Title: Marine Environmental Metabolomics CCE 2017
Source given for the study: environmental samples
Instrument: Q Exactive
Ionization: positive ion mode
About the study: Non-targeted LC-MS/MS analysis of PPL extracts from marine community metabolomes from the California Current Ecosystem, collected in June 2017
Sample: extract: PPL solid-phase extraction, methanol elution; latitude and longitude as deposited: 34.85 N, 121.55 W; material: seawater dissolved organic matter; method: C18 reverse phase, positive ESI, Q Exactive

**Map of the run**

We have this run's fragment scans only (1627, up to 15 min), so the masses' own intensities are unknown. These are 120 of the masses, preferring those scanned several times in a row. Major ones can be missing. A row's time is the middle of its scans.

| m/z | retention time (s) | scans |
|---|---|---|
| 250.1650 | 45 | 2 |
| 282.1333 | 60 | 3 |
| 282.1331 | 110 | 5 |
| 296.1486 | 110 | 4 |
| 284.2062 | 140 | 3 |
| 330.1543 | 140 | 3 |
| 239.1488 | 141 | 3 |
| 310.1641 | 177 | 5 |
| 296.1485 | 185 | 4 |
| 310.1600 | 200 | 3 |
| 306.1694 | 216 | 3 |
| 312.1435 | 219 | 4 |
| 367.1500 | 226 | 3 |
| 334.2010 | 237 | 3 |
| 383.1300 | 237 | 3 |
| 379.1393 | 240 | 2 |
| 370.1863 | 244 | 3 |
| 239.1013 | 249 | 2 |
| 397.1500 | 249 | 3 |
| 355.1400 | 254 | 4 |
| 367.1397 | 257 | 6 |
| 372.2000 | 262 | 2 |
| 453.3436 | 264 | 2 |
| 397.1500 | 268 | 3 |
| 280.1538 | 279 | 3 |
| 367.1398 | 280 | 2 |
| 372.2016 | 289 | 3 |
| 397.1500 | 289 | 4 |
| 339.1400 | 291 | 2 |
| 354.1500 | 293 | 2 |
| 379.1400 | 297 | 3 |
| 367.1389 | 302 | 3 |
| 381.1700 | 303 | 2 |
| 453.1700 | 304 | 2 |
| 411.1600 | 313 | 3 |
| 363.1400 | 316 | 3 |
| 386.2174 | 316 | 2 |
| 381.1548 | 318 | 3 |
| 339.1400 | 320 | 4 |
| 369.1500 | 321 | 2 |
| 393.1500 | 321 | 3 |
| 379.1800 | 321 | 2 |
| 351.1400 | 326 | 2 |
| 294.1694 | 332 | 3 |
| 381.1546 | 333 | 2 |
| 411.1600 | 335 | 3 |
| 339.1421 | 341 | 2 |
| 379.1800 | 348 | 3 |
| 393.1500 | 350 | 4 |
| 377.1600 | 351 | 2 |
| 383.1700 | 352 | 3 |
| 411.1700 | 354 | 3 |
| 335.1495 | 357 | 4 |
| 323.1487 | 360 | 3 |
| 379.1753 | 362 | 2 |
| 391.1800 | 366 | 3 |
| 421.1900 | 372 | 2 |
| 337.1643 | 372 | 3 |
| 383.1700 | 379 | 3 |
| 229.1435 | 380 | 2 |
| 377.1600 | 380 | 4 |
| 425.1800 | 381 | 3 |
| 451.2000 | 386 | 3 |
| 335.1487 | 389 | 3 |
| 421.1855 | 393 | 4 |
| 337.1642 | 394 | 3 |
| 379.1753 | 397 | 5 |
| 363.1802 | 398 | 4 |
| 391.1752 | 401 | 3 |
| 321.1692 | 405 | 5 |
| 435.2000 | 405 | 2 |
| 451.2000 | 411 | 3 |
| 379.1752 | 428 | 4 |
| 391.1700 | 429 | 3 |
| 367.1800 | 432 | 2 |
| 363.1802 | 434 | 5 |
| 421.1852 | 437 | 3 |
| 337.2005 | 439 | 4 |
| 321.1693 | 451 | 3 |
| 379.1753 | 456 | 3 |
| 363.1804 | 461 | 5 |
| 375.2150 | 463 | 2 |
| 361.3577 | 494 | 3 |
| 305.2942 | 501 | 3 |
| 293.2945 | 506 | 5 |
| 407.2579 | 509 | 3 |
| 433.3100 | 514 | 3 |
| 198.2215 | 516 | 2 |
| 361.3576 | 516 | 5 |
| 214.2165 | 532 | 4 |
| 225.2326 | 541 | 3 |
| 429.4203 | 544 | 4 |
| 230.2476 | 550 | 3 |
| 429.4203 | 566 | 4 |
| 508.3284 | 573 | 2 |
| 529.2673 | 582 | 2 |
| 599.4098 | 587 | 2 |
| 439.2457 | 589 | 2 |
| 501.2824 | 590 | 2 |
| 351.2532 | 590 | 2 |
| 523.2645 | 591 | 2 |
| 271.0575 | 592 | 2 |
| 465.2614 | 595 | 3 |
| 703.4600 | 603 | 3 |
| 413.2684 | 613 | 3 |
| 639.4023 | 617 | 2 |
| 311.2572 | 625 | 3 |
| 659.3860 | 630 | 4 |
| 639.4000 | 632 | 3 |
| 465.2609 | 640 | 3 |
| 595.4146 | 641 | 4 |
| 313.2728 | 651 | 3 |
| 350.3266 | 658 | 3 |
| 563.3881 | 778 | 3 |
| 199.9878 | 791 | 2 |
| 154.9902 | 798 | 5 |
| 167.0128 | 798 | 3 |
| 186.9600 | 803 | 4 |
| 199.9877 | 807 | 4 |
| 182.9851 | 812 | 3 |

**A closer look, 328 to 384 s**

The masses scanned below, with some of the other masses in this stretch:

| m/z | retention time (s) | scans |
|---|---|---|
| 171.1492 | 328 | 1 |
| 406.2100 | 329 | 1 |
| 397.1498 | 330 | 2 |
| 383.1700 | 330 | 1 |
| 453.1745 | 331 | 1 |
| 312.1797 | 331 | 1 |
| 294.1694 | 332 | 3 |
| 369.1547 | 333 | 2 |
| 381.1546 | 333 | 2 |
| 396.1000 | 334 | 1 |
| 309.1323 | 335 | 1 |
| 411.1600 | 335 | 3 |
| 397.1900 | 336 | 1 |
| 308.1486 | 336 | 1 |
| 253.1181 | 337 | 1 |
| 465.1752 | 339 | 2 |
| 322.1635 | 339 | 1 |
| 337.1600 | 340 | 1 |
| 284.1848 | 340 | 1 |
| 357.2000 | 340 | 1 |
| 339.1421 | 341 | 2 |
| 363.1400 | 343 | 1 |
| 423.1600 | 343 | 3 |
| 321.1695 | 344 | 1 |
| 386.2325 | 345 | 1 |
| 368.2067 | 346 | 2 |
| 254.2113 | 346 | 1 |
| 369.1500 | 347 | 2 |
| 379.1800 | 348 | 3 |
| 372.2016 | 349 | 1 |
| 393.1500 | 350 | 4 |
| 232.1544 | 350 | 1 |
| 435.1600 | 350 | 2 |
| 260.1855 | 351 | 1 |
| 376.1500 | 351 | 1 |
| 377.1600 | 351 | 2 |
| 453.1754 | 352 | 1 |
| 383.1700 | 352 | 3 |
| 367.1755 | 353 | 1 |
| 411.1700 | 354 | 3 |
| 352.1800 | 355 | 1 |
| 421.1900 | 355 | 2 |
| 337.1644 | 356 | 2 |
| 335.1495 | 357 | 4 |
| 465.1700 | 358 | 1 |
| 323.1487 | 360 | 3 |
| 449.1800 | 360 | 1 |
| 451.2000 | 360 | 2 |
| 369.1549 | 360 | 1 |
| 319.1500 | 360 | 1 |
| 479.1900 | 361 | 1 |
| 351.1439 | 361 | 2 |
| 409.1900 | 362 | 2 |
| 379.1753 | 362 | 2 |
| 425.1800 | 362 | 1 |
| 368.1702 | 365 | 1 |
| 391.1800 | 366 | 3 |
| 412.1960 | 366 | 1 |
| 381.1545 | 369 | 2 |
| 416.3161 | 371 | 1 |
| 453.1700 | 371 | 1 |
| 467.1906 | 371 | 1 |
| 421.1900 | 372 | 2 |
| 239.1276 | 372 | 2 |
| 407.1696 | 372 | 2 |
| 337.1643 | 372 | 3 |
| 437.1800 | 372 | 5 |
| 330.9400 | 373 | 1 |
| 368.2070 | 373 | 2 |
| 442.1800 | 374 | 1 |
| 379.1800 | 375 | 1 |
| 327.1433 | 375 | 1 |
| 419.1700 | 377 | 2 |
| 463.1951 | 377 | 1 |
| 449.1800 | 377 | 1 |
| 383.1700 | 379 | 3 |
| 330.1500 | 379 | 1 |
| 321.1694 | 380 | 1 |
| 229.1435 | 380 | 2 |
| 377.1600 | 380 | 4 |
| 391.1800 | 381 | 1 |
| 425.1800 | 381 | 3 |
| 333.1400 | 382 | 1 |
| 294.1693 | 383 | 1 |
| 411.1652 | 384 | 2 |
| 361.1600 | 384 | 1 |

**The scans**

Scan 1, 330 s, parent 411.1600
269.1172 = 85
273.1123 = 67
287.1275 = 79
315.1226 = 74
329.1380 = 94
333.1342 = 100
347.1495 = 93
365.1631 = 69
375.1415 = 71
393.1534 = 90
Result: Reads as calcium adduct ion (CaC15H33NO7S+). A better scan would help confirm this.

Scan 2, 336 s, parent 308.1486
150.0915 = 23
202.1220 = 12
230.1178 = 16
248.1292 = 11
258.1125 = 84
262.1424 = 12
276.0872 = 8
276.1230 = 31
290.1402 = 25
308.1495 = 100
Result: Ion C16H22NO5+, likely [M+H]+ of C16H21NO5; structure open.
Assigned peaks: 308.1495 precursor | 276.1230 C15H18NO4+ (CH4O lost) | 258.1125 C15H16NO3+ | 230.1178 C14H16NO2+ (C2H6O3 lost) | 202.1220 C13H16NO+ (C3H6O4 lost) | 150.0915 C9H12NO+ (C7H10O4 lost)

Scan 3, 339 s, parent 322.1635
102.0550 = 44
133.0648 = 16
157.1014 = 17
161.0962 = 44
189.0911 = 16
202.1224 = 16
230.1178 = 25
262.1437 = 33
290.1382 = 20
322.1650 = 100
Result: The ion is C17H24NO5+.
Assigned peaks: 322.1650 precursor | 290.1382 C16H20NO4+ (CH4O lost) | 262.1437 C15H20NO3+ (C2H4O2 lost) | 230.1178 C14H16NO2+ (C3H8O3 lost) | 202.1224 C13H16NO+ (C4H8O4 lost) | 189.0911 C12H13O2+ (C5H11NO3 lost) | 161.0962 C11H13O+ (C6H11NO4 lost) | 157.1014 C12H13+ (C5H11NO5 lost) | 133.0648 C9H9O+ (C8H15NO4 lost) | 102.0550 C4H8NO2+

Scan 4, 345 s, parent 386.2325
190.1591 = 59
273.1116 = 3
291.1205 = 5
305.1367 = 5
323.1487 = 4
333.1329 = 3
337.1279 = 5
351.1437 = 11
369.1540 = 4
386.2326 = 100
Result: Tentative formulas, best first: C23H32NO4+, score 0.27.

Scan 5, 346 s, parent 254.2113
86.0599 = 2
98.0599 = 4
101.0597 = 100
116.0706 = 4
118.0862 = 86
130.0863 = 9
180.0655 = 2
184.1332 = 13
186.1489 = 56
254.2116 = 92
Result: The ion is C15H28NO2+.
Assigned peaks: 254.2116 precursor | 186.1489 C10H20NO2+ (C5H8 lost) | 184.1332 C10H18NO2+ (C5H10 lost) | 130.0863 C6H12NO2+ (C9H16 lost) | 118.0862 C5H12NO2+ (C10H16 lost) | 116.0706 C5H10NO2+ (C10H18 lost) | 101.0597 C5H9O2+ (C10H19N lost)

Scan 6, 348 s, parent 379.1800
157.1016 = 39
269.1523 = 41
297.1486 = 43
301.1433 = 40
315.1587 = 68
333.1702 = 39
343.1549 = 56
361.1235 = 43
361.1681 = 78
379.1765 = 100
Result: Reads as calcium adduct ion (CaC16H34NO4Cl+).

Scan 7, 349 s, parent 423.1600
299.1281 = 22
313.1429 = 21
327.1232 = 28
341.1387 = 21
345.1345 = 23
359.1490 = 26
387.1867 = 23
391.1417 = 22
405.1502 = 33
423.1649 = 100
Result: Reads as calcium adduct ion (CaC16H33NO7S+).

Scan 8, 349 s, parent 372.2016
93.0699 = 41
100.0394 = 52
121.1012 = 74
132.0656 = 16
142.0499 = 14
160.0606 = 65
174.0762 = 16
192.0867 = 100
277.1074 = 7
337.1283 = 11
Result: The ion is C18H30NO7+. This ion alone may not settle the call.
Assigned peaks: 277.1074 C15H17O5+ | 192.0867 C7H14NO5+ (C11H16O2 lost) | 174.0762 C7H12NO4+ (C11H18O3 lost) | 160.0606 C6H10NO4+ | 142.0499 C6H8NO3+ | 132.0656 C5H10NO3+ | 121.1012 C9H13+ | 100.0394 C4H6NO2+ | 93.0699 C7H9+

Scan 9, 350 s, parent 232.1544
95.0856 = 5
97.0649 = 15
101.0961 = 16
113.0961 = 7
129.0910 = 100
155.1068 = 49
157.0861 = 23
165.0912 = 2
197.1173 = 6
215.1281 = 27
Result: The ion is C11H22NO4+.
Assigned peaks: 215.1281 C11H19O4+ (NH3 lost) | 197.1173 C11H17O3+ (H2O + NH3 lost) | 157.0861 C8H13O3+ (C3H9NO lost) | 155.1068 C9H15O2+ (C2H7NO2 lost) | 129.0910 C7H13O2+ (C4H9NO2 lost) | 113.0961 C7H13O+ (C4H9NO3 lost) | 101.0961 C6H13O+ (C5H9NO3 lost) | 97.0649 C6H9O+ (C5H13NO3 lost) | 95.0856 C7H11+ (C4H11NO4 lost)

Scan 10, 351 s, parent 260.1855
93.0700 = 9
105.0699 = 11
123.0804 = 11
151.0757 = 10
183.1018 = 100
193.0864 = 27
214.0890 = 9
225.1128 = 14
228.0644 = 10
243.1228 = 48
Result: Tentative composition C13H26NO4+.
Assigned peaks: 183.1018 C10H15O3+ | 123.0804 C8H11O+ | 105.0699 C8H9+ | 93.0700 C7H9+

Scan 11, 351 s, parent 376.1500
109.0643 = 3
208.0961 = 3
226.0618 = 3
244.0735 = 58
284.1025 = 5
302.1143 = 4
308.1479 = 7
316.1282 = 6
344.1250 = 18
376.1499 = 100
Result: Tentative formulas, best first: C18H22N3O6+, score 0.76. If right, neutral C18H21N3O6, [M+H]+. Assuming C18H22N3O6+: assigned product ions: 344.1250 C17H18N3O5+, 316.1282 C16H18N3O4+, 302.1143 C15H16N3O4+, 284.1025 C15H14N3O3+, 226.0618 C12H8N3O2+, 208.0961 C11H14NO3+, 109.0643 C7H9O+. Precursor loses CH4O to 344.1250, C2H4O2 to 316.1282.

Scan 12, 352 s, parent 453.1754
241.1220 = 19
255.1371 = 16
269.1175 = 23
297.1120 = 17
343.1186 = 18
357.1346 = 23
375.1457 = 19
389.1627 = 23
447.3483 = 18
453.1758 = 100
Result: Ion C22H29O10+, likely [M+H]+ of C22H28O10; structure open.
Structure candidates for C22H28O10 [M+H]+, most likely first: COC(=O)C12OCC34C(CC5C(C)=C(OC)C(=O)CC5(C)C3C(O)C1O)OC(=O)C(O)C24 (in silico) 0.13 | CC(=O)OC1C(C)C2(O)C(O)C(=O)OC3CC4C(C)=CC(=O)C(O)C4(C)C4C1(O)OCC342 0.07 | something else 0.80
Assigned peaks: 453.1758 precursor | 357.1346 C20H21O6+ | 343.1186 C19H19O6+ | 269.1175 C17H17O3+ (C5H12O7 lost) | 241.1220 C16H17O2+

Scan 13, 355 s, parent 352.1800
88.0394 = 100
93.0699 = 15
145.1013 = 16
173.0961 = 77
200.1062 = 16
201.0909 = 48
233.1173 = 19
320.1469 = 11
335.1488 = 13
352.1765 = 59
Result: Reads as calcium adduct ion (CaC17H30NO4+).

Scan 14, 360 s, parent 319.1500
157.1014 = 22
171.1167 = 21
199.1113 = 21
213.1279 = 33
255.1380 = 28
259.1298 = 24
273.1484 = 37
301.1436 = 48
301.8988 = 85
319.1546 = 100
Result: Precursor loses C2H4O2 to 259.1298. Small ions: 157.1014 C12H13+.

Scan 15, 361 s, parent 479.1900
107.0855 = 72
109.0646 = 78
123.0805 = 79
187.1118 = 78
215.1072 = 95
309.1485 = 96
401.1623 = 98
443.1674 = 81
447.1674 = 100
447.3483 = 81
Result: Tentative composition C24H31O10+. A better scan would help confirm this.
Assigned peaks: 309.1485 C20H21O3+ (C4H10O7 lost) | 215.1072 C14H15O2+ | 187.1118 C13H15O+ | 123.0805 C8H11O+ | 109.0646 C7H9O+ | 107.0855 C8H11+

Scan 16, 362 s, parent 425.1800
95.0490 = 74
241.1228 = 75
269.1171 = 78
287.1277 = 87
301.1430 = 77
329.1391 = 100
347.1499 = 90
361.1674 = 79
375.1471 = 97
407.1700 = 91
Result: Ion C21H29O9+, likely [M+H]+ of C21H28O9; structure open.
Assigned peaks: 407.1700 C21H27O8+ (H2O lost) | 347.1499 C19H23O6+ (C2H6O3 lost) | 329.1391 C19H21O5+ | 301.1430 C18H21O4+ (C3H8O5 lost) | 287.1277 C17H19O4+ (C4H10O5 lost) | 241.1228 C16H17O2+ (C5H12O7 lost) | 95.0490 C6H7O+

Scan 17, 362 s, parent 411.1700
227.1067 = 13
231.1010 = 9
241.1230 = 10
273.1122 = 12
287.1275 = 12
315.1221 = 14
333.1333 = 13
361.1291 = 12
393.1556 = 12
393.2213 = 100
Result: Reads as calcium adduct ion (CaC16H34NO6Cl+). A better scan would help confirm this.

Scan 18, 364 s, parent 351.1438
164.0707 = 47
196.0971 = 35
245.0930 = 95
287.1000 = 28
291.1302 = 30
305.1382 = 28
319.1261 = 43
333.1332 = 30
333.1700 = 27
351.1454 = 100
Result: Tentative composition C18H23O7+.
Assigned peaks: 351.1454 precursor | 333.1332 C18H21O6+ (H2O lost) | 305.1382 C17H21O5+ (CH2O2 lost)

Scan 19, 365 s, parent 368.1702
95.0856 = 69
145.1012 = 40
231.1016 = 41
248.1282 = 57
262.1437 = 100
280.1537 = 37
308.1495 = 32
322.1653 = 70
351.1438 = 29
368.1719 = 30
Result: The ion is C18H26NO7+.
Assigned peaks: 368.1719 precursor | 351.1438 C18H23O7+ (NH3 lost) | 322.1653 C17H24NO5+ (CH2O2 lost) | 308.1495 C16H22NO5+ (C2H4O2 lost) | 280.1537 C15H22NO4+ (C3H4O3 lost) | 262.1437 C15H20NO3+ (C3H6O4 lost) | 248.1282 C14H18NO3+ (C4H8O4 lost) | 231.1016 C14H15O3+ (C4H11NO4 lost) | 95.0856 C7H11+

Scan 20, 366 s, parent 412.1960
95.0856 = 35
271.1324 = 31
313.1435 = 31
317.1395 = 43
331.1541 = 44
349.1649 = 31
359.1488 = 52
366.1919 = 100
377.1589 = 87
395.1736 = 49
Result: The ion is C20H30NO8+.
Assigned peaks: 377.1589 C20H25O7+ (H2O + NH3 lost) | 366.1919 C19H28NO6+ (CH2O2 lost) | 359.1488 C20H23O6+ (2 H2O + NH3 lost) | 349.1649 C19H25O6+ (CH5NO2 lost) | 331.1541 C19H23O5+ | 317.1395 C18H21O5+ | 313.1435 C19H21O4+ | 271.1324 C17H19O3+ | 95.0856 C7H11+

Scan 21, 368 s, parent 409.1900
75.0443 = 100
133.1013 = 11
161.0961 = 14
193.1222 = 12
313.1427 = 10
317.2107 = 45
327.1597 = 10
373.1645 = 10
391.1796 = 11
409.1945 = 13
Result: Reads as calcium adduct ion (CaC17H36NO5Cl+). A better scan would help confirm this.

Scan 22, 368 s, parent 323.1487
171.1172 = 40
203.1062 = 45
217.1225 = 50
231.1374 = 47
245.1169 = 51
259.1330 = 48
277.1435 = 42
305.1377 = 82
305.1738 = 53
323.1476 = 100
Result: Ion C17H23O6+, likely [M+H]+ of C17H22O6; structure open.
Assigned peaks: 323.1476 precursor | 305.1377 C17H21O5+ (H2O lost) | 277.1435 C16H21O4+ (CH2O2 lost) | 259.1330 C16H19O3+ (CH2O2 + H2O lost) | 245.1169 C15H17O3+ (C2H6O3 lost) | 231.1374 C15H19O2+ (C2H4O4 lost) | 217.1225 C14H17O2+ (C3H6O4 lost) | 203.1062 C13H15O2+ (C4H8O4 lost) | 171.1172 C13H15+ (C4H8O6 lost)

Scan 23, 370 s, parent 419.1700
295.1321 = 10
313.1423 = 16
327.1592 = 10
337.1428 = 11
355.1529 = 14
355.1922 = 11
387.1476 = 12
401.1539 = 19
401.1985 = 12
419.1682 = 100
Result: The ion is C22H27O8+.
Assigned peaks: 419.1682 precursor | 355.1529 C21H23O5+ (CH2O2 + H2O lost) | 337.1428 C21H21O4+ | 327.1592 C20H23O4+ (C2H4O4 lost) | 295.1321 C19H19O3+ (C3H8O5 lost)

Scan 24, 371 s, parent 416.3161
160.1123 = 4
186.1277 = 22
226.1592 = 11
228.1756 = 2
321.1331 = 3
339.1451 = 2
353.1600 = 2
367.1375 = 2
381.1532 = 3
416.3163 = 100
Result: The ion is C26H42NO3+.
Assigned peaks: 416.3163 precursor | 228.1756 C16H22N+ (C10H20O3 lost) | 226.1592 C16H20N+ (C10H22O3 lost) | 186.1277 C13H16N+ | 160.1123 C11H14N+

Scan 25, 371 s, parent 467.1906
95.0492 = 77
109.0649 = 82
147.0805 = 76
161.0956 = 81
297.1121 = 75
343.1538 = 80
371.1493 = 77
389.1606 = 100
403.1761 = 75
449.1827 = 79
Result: Ion C23H31O10+, likely [M+H]+ of C23H30O10; structure open.
Assigned peaks: 403.1761 C22H27O7+ (CH2O2 + H2O lost) | 389.1606 C21H25O7+ (C2H6O3 lost) | 371.1493 C21H23O6+ | 343.1538 C20H23O5+ (C3H8O5 lost) | 161.0956 C11H13O+ | 147.0805 C10H11O+ | 109.0649 C7H9O+ | 95.0492 C6H7O+

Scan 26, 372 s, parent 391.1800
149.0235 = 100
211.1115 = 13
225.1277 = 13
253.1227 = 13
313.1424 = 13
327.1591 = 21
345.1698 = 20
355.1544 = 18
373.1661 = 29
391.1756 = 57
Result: No annotation.

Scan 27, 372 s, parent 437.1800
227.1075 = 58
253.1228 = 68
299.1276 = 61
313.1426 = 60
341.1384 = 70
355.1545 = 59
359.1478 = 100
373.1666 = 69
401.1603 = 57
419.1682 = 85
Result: Ion C22H29O9+, likely [M+H]+ of C22H28O9; structure open. Likely class: Prenol lipids.
Structure candidates for C22H28O9 [M+H]+, most likely first: holocanthone, CC(=O)OC1C(=O)OC2CC3C(C)=CC(=O)C(O)C3(C)C3C4(O)OCC23C1C(C)C4O 0.19 | CCOC(=O)C12OCC34C(CC5C(C)=C(O)C(=O)CC5(C)C3C(O)C1O)OC(=O)CC24 0.04 | something else 0.77
Assigned peaks: 401.1603 C22H25O7+ (2 H2O lost) | 359.1478 C20H23O6+ (C2H6O3 lost) | 355.1545 C21H23O5+ | 341.1384 C20H21O5+ | 313.1426 C19H21O4+ (C3H8O5 lost) | 299.1276 C18H19O4+ (C4H10O5 lost) | 253.1228 C17H17O2+ (C5H12O7 lost) | 227.1075 C15H15O2+

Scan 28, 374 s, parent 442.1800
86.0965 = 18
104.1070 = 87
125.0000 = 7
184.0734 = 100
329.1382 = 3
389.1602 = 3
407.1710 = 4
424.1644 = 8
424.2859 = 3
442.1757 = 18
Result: Small ions: 104.1070 C5H14NO+, 86.0965 C5H12N+.

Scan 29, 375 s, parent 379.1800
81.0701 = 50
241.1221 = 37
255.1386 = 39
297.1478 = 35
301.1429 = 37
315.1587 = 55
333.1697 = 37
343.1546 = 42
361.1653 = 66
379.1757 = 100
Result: Reads as calcium adduct ion (CaC16H34NO4Cl+).

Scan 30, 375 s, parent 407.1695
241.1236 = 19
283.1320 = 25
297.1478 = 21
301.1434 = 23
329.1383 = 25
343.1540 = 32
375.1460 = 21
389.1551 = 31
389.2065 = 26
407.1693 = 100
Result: Ion C21H27O8+, likely [M+H]+ of C21H26O8; structure open.
Assigned peaks: 407.1693 precursor | 343.1540 C20H23O5+ (CH2O2 + H2O lost) | 329.1383 C19H21O5+ (C2H6O3 lost) | 301.1434 C18H21O4+ (C3H6O4 lost) | 297.1478 C19H21O3+ (C2H6O5 lost) | 283.1320 C18H19O3+ (C3H8O5 lost)

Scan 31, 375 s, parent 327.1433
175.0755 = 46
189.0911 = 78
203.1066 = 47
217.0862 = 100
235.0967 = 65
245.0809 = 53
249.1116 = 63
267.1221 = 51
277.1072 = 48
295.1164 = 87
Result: Ion C16H23O7+, likely [M+H]+ of C16H22O7; structure open.
Assigned peaks: 277.1072 C15H17O5+ | 267.1221 C14H19O5+ (C2H4O2 lost) | 249.1116 C14H17O4+ (C2H6O3 lost) | 245.0809 C14H13O4+ | 235.0967 C13H15O4+ (C3H8O3 lost) | 217.0862 C13H13O3+ | 203.1066 C13H15O2+ (C3H8O5 lost) | 189.0911 C12H13O2+ (C4H10O5 lost) | 175.0755 C11H11O2+ (C5H12O5 lost)

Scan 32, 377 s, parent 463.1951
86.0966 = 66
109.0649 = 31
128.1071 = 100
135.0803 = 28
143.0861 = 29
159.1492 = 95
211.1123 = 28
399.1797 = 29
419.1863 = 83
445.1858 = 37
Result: Precursor loses H2O to 445.1858, CH2O2 + H2O to 399.1797. Small ions: 159.1492 C8H19N2O+, 143.0861 C11H11+, 135.0803 C9H11O+, 128.1071 C7H14NO+, 109.0649 C7H9O+, 86.0966 C5H12N+.

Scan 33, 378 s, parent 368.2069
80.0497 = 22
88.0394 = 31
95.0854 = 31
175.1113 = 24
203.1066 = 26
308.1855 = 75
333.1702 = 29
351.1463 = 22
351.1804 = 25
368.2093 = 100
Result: Tentative formulas, best first: C19H30NO6+, score 0.72. Assuming C19H30NO6+: fragments: 351.1804 C19H27O6+, 333.1702 C19H25O5+, 308.1855 C17H26NO4+, 203.1066 C13H15O2+, 175.1113 C12H15O+, 95.0854 C7H11+. Precursor loses NH3 to 351.1804, H2O + NH3 to 333.1702, C2H4O2 to 308.1855.

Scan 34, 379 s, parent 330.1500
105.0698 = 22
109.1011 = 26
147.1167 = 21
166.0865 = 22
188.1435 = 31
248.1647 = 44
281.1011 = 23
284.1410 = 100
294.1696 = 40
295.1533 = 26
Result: Small ions: 166.0865 C9H12NO2+, 147.1167 C11H15+, 109.1011 C8H13+, 105.0698 C8H9+.

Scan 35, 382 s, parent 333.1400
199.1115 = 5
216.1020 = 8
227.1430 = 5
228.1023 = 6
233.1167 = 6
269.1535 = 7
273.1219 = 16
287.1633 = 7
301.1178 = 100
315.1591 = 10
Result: Likely metal adduct ion.

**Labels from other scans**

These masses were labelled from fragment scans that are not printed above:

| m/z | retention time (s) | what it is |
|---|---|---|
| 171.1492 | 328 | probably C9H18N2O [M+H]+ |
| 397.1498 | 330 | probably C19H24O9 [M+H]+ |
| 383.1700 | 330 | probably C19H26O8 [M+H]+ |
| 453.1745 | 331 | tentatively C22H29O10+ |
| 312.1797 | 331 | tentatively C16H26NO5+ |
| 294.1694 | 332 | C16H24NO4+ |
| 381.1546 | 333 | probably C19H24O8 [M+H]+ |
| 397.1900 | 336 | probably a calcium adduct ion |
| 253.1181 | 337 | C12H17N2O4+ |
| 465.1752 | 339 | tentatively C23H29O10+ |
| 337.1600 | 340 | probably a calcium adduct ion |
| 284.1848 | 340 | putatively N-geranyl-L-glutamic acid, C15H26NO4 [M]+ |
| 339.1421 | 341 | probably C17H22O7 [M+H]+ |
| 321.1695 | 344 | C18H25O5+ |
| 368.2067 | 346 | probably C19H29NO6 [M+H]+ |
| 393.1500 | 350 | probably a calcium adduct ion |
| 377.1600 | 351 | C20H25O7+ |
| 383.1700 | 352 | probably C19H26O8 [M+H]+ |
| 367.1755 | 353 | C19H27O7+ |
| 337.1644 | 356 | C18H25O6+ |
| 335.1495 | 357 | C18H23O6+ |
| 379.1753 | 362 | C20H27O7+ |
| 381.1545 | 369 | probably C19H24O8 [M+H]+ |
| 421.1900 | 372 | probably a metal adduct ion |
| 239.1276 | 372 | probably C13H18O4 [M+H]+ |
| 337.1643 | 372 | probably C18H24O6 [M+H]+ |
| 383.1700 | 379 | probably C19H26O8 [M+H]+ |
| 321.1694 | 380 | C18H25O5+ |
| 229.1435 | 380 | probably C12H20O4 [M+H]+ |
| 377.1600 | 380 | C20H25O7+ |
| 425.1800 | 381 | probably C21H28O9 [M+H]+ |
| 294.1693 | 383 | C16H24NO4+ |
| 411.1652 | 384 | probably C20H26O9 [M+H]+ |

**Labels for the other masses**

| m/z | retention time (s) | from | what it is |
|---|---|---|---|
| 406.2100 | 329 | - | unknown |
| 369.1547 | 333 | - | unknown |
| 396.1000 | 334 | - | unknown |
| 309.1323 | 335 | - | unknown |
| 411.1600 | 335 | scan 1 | probably a calcium adduct ion |
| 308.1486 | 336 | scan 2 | probably C16H21NO5 [M+H]+ |
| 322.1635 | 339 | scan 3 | C17H24NO5+ |
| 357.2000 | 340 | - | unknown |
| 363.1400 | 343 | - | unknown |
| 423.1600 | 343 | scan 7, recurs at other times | probably a calcium adduct ion (perhaps background, or a peak's tail) |
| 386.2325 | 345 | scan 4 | unknown |
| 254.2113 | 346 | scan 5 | C15H28NO2+ |
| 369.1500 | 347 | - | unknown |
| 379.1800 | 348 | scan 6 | probably a calcium adduct ion |
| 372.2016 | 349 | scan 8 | probably C18H30NO7+ |
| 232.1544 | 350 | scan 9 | C11H22NO4+ |
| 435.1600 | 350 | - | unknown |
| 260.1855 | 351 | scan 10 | tentatively C13H26NO4+ |
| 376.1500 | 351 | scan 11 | unknown |
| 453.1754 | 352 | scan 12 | probably C22H28O10 [M+H]+ |
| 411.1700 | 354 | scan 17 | probably a calcium adduct ion |
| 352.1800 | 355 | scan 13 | probably a calcium adduct ion |
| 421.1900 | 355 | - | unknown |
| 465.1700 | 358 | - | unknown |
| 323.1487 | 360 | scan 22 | probably C17H22O6 [M+H]+ |
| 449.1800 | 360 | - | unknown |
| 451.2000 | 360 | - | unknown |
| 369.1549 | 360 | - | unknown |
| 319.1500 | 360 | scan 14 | unknown |
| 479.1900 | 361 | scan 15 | tentatively C24H31O10+ |
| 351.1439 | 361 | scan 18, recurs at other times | tentatively C18H23O7+ (perhaps background, or a peak's tail) |
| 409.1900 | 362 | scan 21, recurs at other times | probably a calcium adduct ion (perhaps background, or a peak's tail) |
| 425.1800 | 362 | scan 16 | probably C21H28O9 [M+H]+ |
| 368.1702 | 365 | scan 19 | C18H26NO7+ |
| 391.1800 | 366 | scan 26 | unknown |
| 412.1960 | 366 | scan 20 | C20H30NO8+ |
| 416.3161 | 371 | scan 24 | C26H42NO3+ |
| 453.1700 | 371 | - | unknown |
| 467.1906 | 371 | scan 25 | probably C23H30O10 [M+H]+ |
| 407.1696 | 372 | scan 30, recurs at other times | probably C21H26O8 [M+H]+ (perhaps background, or a peak's tail) |
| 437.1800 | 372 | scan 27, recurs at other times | probably C22H28O9 [M+H]+ (perhaps background, or a peak's tail) |
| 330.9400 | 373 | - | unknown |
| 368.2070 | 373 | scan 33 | unknown |
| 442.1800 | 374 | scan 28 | unknown |
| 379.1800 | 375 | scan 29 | probably a calcium adduct ion |
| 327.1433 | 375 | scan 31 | probably C16H22O7 [M+H]+ |
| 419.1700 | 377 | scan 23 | C22H27O8+ |
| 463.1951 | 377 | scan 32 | unknown |
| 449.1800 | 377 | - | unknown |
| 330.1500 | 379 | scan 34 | unknown |
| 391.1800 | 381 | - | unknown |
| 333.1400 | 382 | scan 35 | probably a metal adduct ion |
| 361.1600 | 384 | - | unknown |